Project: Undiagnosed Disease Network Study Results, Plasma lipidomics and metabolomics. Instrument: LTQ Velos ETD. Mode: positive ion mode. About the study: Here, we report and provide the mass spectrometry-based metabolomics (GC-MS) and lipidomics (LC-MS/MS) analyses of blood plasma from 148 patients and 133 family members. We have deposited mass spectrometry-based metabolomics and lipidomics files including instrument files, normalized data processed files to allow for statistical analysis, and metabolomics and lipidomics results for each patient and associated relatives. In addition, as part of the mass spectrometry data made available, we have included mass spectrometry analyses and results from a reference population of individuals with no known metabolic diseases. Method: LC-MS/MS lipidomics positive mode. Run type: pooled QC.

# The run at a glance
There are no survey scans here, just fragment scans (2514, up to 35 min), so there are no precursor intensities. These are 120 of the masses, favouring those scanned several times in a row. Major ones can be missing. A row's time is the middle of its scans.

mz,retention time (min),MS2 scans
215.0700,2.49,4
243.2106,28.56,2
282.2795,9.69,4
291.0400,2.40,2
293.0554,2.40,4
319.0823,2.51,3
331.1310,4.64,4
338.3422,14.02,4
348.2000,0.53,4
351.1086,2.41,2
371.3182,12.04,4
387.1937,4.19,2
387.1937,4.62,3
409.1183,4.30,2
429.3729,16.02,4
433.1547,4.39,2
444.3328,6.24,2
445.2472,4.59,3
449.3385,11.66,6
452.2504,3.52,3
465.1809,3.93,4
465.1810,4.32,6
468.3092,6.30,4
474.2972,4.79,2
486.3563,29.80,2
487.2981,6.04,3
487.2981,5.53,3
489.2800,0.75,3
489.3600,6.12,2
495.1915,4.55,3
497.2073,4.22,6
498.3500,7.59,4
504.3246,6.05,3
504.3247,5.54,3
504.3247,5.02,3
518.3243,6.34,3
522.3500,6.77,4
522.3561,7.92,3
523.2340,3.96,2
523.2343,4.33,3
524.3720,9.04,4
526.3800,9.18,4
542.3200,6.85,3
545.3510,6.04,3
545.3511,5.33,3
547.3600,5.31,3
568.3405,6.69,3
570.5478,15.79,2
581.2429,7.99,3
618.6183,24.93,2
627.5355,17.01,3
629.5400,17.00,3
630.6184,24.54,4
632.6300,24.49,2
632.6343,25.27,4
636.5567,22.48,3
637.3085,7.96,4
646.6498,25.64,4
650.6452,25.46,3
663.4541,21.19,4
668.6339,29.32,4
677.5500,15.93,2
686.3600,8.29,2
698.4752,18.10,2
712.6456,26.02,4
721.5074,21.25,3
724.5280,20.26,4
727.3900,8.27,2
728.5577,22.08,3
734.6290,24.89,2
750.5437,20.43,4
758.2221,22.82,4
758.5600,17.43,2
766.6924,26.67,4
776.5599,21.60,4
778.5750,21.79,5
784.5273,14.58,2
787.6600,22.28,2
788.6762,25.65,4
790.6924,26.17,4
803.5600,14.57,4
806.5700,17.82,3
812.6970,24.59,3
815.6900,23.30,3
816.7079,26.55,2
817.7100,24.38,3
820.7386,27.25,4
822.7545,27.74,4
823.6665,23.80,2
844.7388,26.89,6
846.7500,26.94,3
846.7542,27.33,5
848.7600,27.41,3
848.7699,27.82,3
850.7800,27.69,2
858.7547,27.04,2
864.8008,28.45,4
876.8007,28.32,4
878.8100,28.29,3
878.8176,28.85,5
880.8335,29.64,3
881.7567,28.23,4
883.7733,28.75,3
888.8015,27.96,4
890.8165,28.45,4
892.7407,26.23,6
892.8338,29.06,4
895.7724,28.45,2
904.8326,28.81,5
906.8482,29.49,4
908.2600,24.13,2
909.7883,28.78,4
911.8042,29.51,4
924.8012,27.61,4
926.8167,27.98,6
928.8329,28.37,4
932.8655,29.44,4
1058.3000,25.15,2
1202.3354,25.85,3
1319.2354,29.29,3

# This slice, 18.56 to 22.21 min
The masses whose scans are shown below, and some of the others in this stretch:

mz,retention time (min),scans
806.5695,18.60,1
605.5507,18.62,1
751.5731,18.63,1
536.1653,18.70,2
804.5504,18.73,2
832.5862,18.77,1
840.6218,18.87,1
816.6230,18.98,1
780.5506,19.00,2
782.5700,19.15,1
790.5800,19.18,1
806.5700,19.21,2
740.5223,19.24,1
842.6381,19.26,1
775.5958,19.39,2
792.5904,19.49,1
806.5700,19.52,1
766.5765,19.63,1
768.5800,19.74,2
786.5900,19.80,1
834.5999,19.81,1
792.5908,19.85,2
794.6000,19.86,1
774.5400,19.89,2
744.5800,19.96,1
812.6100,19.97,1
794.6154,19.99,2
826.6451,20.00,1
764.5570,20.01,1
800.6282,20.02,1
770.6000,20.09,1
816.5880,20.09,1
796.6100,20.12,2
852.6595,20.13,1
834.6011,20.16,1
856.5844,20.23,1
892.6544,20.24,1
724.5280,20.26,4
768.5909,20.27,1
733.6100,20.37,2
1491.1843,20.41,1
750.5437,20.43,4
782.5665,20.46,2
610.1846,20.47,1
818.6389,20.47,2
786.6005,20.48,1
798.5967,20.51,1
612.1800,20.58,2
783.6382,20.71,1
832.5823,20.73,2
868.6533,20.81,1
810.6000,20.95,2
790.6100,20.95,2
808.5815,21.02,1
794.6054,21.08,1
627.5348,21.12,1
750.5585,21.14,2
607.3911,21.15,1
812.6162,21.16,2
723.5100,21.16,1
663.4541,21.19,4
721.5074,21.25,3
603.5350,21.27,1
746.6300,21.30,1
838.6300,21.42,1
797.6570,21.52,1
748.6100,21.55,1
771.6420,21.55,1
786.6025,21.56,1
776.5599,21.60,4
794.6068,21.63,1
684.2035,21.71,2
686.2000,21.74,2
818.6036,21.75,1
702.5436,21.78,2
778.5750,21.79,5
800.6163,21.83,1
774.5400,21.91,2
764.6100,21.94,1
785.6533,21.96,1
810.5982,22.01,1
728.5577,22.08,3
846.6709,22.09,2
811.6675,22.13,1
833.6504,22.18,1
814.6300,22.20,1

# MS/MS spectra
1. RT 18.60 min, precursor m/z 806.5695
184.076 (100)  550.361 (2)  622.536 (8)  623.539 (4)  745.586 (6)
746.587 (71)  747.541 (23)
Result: Ion C46H81NO8P+, likely [M+H]+ of C46H80NO8P; structure open. Confidence 0.99. Likely class: Glycerophospholipids.
Peak assignments:
184.076 C12H10NO+

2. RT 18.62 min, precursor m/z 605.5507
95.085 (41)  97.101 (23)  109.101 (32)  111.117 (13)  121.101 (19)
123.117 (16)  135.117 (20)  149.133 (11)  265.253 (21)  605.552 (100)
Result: Composition C39H73O4+; not identified further. Confidence 1.00.
Peak assignments:
95.085 C7H11+
97.101 C7H13+
109.101 C8H13+
111.117 C8H15+
121.101 C9H13+
123.117 C9H15+
135.117 C10H15+
149.133 C11H17+
265.253 C18H33O+
605.552 C39H73O4+ precursor

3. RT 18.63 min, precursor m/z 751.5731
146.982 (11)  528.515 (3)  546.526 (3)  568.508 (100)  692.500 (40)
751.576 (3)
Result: [M+Na]+ of SM 36:2;O2, C41H81N2O6P. Confidence 1.00.
Peak assignments:
146.982 C2H5NaO4P+
692.500 C38H72NNaO6P+
751.576 C41H81N2NaO6P+ precursor

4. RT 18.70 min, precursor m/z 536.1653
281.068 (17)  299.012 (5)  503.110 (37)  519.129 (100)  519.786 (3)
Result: Likely siloxane background ion. This scan alone may not settle the call. Confidence 0.93.

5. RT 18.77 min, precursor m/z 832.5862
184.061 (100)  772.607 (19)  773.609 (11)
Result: Ion C48H83NO8P+, likely [M+H]+ of C48H82NO8P; structure open. This scan alone may not settle the call. Confidence 0.84.
Peak assignments:
184.061 C8H10NO4+

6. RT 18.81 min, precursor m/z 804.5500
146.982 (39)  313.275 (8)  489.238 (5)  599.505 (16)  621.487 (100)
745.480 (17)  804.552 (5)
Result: Ion C44H80NNaO8P+, likely [M+Na]+ of C44H80NO8P; structure open. Confidence 0.95. Likely class: Glycerophospholipids.
Peak assignments:
146.982 C2H5NaO4P+
313.275 C19H37O3+
489.238 C25H39NaO6P+
599.505 C39H67O4+
745.480 C41H71NaO8P+
804.552 C44H80NNaO8P+ precursor

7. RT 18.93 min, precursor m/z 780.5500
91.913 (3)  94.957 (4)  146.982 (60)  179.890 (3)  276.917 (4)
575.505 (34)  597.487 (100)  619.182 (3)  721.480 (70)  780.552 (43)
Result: Ion C42H80NNaO8P+, likely [M+Na]+ of C42H80NO8P; structure open. Confidence 0.82. Likely class: Glycerophospholipids.
Peak assignments:
146.982 C2H5NaO4P+
575.505 C37H67O4+
721.480 C39H71NaO8P+
780.552 C42H80NNaO8P+ precursor

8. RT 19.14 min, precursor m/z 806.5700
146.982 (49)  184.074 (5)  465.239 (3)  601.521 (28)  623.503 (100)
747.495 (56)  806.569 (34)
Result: Likely the lipid PC 36:3 (C44H82NO8P, [M+Na]+). Confidence 0.84.
Peak assignments:
146.982 C2H5NaO4P+
601.521 C39H69O4+
747.495 C41H73NaO8P+
806.569 C44H82NNaO8P+ precursor

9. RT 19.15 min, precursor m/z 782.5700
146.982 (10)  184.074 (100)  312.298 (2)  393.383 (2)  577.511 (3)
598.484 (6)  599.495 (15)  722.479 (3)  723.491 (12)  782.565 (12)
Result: Tentative composition C42H82NNaO8P+. Confidence 0.64. Likely class: Glycerophospholipids.
Peak assignments:
146.982 C2H5NaO4P+
782.565 C42H82NNaO8P+ precursor

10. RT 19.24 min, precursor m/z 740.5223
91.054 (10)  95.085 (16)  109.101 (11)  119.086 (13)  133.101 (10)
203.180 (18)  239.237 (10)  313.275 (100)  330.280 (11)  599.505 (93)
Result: phosphatidylethanolamine; PE 36:4; C41H74NO8P; [M+H]+. Only the total of carbons and double bonds is known.
Peak assignments:
91.054 C7H7+
95.085 C7H11+
109.101 C8H13+
119.086 C9H11+
133.101 C10H13+
203.180 C15H23+
239.237 C16H31O+
313.275 C19H37O3+
330.280 C22H36NO+
599.505 C39H67O4+

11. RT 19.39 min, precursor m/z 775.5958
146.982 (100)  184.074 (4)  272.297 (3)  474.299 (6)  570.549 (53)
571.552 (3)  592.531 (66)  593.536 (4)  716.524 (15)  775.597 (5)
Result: Tentative composition C42H84N2O8P+. Confidence 0.80. Likely class: Glycerophospholipids. This scan alone may not settle the call.
Peak assignments:
474.299 C24H45NO6P+
592.531 C37H70NO4+
716.524 C39H75NO8P+
775.597 C42H84N2O8P+ precursor

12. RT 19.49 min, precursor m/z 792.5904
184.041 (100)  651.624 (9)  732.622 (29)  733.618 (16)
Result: Tentative composition C46H83NO7P+. This scan alone may not settle the call. Much of the strong signal is not assigned to this ion.

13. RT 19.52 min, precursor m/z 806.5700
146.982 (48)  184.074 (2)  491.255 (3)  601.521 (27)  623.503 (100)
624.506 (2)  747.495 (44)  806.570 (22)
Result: Tentative composition C44H82NNaO8P+. Confidence 0.74. Likely class: Glycerophospholipids.
Peak assignments:
146.982 C2H5NaO4P+
601.521 C39H69O4+
747.495 C41H73NaO8P+
806.570 C44H82NNaO8P+ precursor

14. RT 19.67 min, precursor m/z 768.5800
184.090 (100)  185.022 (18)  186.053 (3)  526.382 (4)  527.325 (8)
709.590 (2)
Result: Tentative composition C44H81NO7P+. The selected precursor is its M+2 isotope peak.

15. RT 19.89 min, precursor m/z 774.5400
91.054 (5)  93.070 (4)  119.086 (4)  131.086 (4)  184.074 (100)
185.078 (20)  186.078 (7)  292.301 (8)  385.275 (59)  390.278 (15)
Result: Composition C45H77NO7P+; not identified further. Confidence 0.99. Likely class: Glycerophospholipids.
Peak assignments:
91.054 C7H7+
93.070 C7H9+
119.086 C9H11+
184.074 C5H15NO4P+
292.301 C20H38N+
385.275 C25H37O3+

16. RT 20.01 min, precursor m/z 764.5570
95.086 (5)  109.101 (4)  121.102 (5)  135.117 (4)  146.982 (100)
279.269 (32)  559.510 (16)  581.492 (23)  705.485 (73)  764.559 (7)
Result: Ion C42H80NNaO7P+, likely [M+Na]+ of C42H80NO7P; structure open. Confidence 0.98. Likely class: Glycerophospholipids.
Peak assignments:
95.086 C7H11+
121.102 C9H13+
146.982 C2H5NaO4P+
279.269 C19H35O+
559.510 C37H67O3+
705.485 C39H71NaO7P+
764.559 C42H80NNaO7P+ precursor

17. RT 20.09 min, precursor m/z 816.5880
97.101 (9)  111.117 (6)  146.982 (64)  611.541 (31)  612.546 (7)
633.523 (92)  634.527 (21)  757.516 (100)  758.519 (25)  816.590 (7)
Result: Ion C46H84NNaO7P+, likely [M+Na]+ of C46H84NO7P; structure open. Confidence 0.94. Likely class: Glycerophospholipids.
Peak assignments:
97.101 C7H13+
111.117 C8H15+
146.982 C2H5NaO4P+
611.541 C41H71O3+
757.516 C43H75NaO7P+
816.590 C46H84NNaO7P+ precursor

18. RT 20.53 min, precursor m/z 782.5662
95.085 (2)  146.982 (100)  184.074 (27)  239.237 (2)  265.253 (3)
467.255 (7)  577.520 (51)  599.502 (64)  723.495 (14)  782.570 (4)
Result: [M+Na]+ of PC 34:1, C42H82NO8P. Confidence 0.97.
Peak assignments:
146.982 C2H5NaO4P+
467.255 C23H41NaO6P+
577.520 C37H69O4+
723.495 C39H73NaO8P+
782.570 C42H82NNaO8P+ precursor

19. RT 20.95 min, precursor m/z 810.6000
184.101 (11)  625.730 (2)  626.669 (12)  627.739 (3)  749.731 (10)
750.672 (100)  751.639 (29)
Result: Tentative composition C46H85NO8P+. This scan alone may not settle the call. Much of the strong signal is not assigned to this ion.

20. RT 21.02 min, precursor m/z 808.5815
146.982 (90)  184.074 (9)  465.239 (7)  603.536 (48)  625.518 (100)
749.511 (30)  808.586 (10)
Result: Ion C44H84NNaO8P+, likely [M+Na]+ of C44H84NO8P; structure open. Confidence 0.70.
Peak assignments:
146.982 C2H5NaO4P+
465.239 C23H39NaO6P+
603.536 C39H71O4+
749.511 C41H75NaO8P+
808.586 C44H84NNaO8P+ precursor

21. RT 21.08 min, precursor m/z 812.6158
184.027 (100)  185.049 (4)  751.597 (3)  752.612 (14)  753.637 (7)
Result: Tentative composition C46H87NO8P+.

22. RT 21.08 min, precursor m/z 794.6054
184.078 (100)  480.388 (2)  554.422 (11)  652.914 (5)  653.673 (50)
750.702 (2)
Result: Tentative composition C46H85NO7P+. Much of the strong signal is not assigned to this ion.

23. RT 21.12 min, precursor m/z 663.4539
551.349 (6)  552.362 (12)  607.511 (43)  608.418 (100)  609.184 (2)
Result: Likely Tris(2,4-di-tert-butylphenyl)phosphate, CC(C)(C)c1ccc(OP(=O)(Oc2ccc(C(C)(C)C)cc2C(C)(C)C)Oc2ccc(C(C)(C)C)cc2C(C)(C)C)c(C(C)(C)C)c1 (C42H63O4P, [M+H]+). Confidence 0.78. Likely class: Organic phosphoric acids and derivatives. This scan alone may not settle the call.
Chance of each structure for C42H63O4P [M+H]+:
Tris(2,4-di-tert-butylphenyl)phosphate, CC(C)(C)c1ccc(OP(=O)(Oc2ccc(C(C)(C)C)cc2C(C)(C)C)Oc2ccc(C(C)(C)C)cc2C(C)(C)C)c(C(C)(C)C)c1, p=78%
other, p=22%

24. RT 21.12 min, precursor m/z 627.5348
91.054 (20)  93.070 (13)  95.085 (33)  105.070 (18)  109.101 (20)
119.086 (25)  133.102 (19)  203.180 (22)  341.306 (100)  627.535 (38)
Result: Ion C41H71O4+, likely [M+H-H2O]+ of C41H72O5; structure open. Confidence 0.95.
Peak assignments:
91.054 C7H7+
93.070 C7H9+
95.085 C7H11+
105.070 C8H9+
109.101 C8H13+
119.086 C9H11+
133.102 C10H13+
203.180 C15H23+
341.306 C21H41O3+
627.535 C41H71O4+ precursor

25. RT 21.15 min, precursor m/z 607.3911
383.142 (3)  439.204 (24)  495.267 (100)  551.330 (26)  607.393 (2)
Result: Ion C38H56O4P+, likely [M+H]+ of C38H55O4P; structure open. Confidence 0.88. Likely class: Organic phosphoric acids and derivatives.
Peak assignments:
439.204 C26H32O4P+
495.267 C30H40O4P+
551.330 C34H48O4P+
607.393 C38H56O4P+ precursor
Chance of each structure for C38H55O4P [M+H]+:
CC(C)(C)c1ccc(OP(=O)(Oc2ccc(C(C)(C)C)cc2C(C)(C)C)Oc2ccc(C(C)(C)C)cc2C(C)(C)C)cc1 (in silico), p=16%
(2-tert-butylphenyl) bis(2,4-ditert-butylphenyl) phosphate, CC(C)(C)c1ccc(OP(=O)(Oc2ccccc2C(C)(C)C)Oc2ccc(C(C)(C)C)cc2C(C)(C)C)c(C(C)(C)C)c1, p=4%
other, p=80%

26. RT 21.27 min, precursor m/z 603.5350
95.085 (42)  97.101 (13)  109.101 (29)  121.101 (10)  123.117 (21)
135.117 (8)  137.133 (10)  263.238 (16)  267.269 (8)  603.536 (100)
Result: Ion C39H71O4+, likely [M+H-H2O]+ of C39H72O5; structure open. Confidence 0.92. Likely class: Glycerolipids.
Peak assignments:
95.085 C7H11+
97.101 C7H13+
109.101 C8H13+
121.101 C9H13+
123.117 C9H15+
135.117 C10H15+
137.133 C10H17+
263.238 C18H31O+
267.269 C18H35O+
603.536 C39H71O4+ precursor

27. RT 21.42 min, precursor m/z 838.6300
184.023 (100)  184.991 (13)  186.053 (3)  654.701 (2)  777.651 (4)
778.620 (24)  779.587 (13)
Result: A weak lead: PC 38:1, C46H90NO8P, [M+Na]+. Confidence 0.53.
Peak assignments:
184.023 C5H7NNaO5+

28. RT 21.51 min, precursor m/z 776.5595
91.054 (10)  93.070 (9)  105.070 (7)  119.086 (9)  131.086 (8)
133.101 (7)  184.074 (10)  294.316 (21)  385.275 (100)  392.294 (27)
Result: Composition C45H79NO7P+; not identified further. Confidence 1.00. Likely class: Glycerophospholipids.
Peak assignments:
91.054 C7H7+
93.070 C7H9+
105.070 C8H9+
119.086 C9H11+
131.086 C10H11+
133.101 C10H13+
184.074 C5H15NO4P+
294.316 C20H40N+
385.275 C25H37O3+

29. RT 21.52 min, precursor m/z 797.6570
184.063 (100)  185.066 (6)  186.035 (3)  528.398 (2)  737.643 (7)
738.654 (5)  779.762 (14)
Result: Tentative composition C46H90N2O6P+. This scan alone may not settle the call. Confidence 0.52.
Peak assignments:
184.063 C11H8N2O+•
738.654 C45H89NO4P+

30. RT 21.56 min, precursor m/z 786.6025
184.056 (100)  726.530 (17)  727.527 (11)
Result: Tentative composition C44H85NO8P+. This scan alone may not settle the call.

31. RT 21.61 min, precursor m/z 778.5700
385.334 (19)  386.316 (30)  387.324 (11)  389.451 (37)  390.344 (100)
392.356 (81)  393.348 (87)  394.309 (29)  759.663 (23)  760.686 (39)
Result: Tentative composition C45H79NO7P+. The selected precursor is its M+2 isotope peak.

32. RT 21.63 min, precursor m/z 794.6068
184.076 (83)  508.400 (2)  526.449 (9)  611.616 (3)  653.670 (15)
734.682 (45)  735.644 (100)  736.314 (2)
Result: Tentative composition C46H85NO7P+. This scan alone may not settle the call.

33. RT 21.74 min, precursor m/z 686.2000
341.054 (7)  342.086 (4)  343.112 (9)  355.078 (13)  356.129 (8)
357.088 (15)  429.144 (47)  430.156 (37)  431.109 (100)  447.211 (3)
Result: Likely siloxane background ion. This scan alone may not settle the call. Confidence 0.93.

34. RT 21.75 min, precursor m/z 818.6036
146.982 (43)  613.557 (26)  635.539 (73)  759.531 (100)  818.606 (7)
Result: Ion C46H86NNaO7P+, likely [M+Na]+ of C46H86NO7P; structure open. Confidence 0.99. Likely class: Glycerophospholipids.
Peak assignments:
146.982 C2H5NaO4P+
613.557 C41H73O3+
759.531 C43H77NaO7P+
818.606 C46H86NNaO7P+ precursor

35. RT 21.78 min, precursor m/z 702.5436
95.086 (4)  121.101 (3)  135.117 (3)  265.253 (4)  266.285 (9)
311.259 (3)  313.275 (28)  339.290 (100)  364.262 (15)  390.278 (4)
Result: Ion C39H77NO7P+, likely [M+H]+ of C39H76NO7P; structure open. Confidence 0.99. Likely class: Glycerophospholipids.
Peak assignments:
266.285 C18H36N+
313.275 C19H37O3+
339.290 C21H39O3+
364.262 C18H39NO4P+
390.278 C20H41NO4P+

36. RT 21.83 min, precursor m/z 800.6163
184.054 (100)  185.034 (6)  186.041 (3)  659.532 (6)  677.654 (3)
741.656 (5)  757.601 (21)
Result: Composition C45H87NO8P+; not identified further. This scan alone may not settle the call. Much of the strong signal is not assigned to this ion.

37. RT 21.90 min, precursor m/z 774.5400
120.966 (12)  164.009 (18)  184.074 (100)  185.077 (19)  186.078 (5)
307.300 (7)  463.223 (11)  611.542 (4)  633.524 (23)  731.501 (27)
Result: Tentative composition C43H78NNaO7P+. This scan alone may not settle the call. Confidence 0.75.
Peak assignments:
164.009 C2H8NNaO4P+
307.300 C21H39O+
463.223 C23H37NaO6P+
731.501 C41H73NaO7P+

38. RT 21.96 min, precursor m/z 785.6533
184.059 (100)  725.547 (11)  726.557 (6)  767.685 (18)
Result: Tentative composition C45H90N2O6P+.

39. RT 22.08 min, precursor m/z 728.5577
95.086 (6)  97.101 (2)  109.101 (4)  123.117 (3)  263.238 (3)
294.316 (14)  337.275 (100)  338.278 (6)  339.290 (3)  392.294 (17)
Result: Composition C41H79NO7P+; not identified further. Confidence 1.00. Likely class: Glycerophospholipids.
Peak assignments:
95.086 C7H11+
294.316 C20H40N+
337.275 C21H37O3+

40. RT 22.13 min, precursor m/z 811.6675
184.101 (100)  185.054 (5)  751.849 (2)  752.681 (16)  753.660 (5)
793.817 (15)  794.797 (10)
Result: Likely the lipid SM 42:3;O2 (C47H91N2O6P, [M+H]+). This scan alone may not settle the call. Confidence 0.76.

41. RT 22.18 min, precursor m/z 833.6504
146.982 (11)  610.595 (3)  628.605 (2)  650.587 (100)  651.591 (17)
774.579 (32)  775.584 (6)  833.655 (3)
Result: Elutes with scan 40, and the two masses fit one molecule, C47H91N2O6P, as [M+H]+ there and [M+Na]+ here. The ion is then C47H91N2NaO6P+.
Peak assignments:
146.982 C2H5NaO4P+
774.579 C44H82NNaO6P+
833.655 C47H91N2NaO6P+ precursor

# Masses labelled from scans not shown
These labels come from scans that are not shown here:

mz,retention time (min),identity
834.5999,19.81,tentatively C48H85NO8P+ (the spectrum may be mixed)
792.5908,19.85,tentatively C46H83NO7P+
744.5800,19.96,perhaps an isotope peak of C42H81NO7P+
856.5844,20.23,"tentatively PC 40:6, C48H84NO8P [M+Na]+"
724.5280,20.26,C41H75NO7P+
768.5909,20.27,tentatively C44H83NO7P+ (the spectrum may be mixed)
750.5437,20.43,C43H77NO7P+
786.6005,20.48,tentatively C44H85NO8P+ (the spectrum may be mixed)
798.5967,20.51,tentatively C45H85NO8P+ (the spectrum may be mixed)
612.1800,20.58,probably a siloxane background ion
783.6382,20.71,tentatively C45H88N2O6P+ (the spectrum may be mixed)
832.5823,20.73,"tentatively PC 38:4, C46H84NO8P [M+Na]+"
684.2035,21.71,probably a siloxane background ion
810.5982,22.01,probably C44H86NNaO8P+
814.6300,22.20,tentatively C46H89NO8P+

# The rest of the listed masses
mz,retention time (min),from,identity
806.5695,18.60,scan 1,probably C46H80NO8P [M+H]+
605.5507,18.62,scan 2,C39H73O4+
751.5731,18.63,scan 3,"SM 36:2;O2, C41H81N2O6P [M+Na]+"
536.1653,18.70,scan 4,probably a siloxane background ion
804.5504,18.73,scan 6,probably C44H80NO8P [M+Na]+
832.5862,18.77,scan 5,probably C48H82NO8P [M+H]+
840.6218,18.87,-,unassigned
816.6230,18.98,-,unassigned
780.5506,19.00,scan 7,probably C42H80NO8P [M+Na]+
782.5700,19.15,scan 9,tentatively C42H82NNaO8P+
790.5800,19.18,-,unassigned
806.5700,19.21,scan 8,"likely PC 36:3, C44H82NO8P [M+Na]+"
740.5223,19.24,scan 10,"PE 36:4, C41H74NO8P [M+H]+"
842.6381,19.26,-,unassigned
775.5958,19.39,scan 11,tentatively C42H84N2O8P+
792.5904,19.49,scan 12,tentatively C46H83NO7P+ (the spectrum may be mixed)
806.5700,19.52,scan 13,tentatively C44H82NNaO8P+
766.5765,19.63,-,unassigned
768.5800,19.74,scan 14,perhaps an isotope peak of C44H81NO7P+
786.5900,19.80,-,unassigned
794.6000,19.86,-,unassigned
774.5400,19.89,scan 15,C45H77NO7P+
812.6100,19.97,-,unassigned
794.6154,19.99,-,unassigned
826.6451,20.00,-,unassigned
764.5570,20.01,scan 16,probably C42H80NO7P [M+Na]+
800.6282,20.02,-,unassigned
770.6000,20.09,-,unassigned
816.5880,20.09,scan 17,probably C46H84NO7P [M+Na]+
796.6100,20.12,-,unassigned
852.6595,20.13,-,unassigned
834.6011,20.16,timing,probably [M+H]+ of the molecule that gives 856.5844 (tentatively PC 40:6)
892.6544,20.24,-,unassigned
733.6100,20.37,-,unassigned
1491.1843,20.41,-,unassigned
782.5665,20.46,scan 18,"PC 34:1, C42H82NO8P [M+Na]+"
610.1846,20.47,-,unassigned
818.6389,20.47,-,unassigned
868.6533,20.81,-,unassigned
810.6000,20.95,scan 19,tentatively C46H85NO8P+ (the spectrum may be mixed)
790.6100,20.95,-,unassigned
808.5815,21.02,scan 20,probably C44H84NO8P [M+Na]+
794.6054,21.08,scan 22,tentatively C46H85NO7P+ (the spectrum may be mixed)
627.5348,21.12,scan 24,probably C41H72O5 [M+H-H2O]+
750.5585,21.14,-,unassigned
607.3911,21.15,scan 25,probably C38H55O4P [M+H]+
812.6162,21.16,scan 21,tentatively C46H87NO8P+
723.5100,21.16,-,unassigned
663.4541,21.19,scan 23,"likely Tris(2,4-di-tert-butylphenyl)phosphate, C42H63O4P [M+H]+, usually a lab contaminant"
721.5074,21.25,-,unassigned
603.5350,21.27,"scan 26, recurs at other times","probably C39H72O5 [M+H-H2O]+ (perhaps background, or a peak's tail)"
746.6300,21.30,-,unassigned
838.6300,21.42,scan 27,"tentatively PC 38:1, C46H90NO8P [M+Na]+"
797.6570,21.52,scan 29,tentatively C46H90N2O6P+
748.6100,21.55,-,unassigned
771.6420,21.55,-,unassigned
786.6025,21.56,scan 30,tentatively C44H85NO8P+
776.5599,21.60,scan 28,C45H79NO7P+
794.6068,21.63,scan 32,tentatively C46H85NO7P+
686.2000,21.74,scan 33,probably a siloxane background ion
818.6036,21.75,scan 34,probably C46H86NO7P [M+Na]+
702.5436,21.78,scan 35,probably C39H76NO7P [M+H]+
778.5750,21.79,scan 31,perhaps an isotope peak of C45H79NO7P+
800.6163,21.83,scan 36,probably C45H87NO8P+ (the spectrum may be mixed)
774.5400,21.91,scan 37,tentatively C43H78NNaO7P+
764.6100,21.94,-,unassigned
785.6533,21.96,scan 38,tentatively C45H90N2O6P+
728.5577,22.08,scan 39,C41H79NO7P+
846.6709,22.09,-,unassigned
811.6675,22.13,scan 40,"likely SM 42:3;O2, C47H91N2O6P [M+H]+"
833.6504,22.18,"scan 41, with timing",probably [M+Na]+ of the molecule that gives 811.6675 (likely SM 42:3;O2)

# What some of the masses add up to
- At 20.23 min, 2 masses probably come from one molecule, tentatively PC 40:6 (C48H84NO8P): 856.5844 [M+Na]+ and 834.6011 [M+H]+.
- At 22.13 min, 2 masses probably come from one molecule, likely SM 42:3;O2 (C47H91N2O6P): 811.6675 [M+H]+ and 833.6504 [M+Na]+.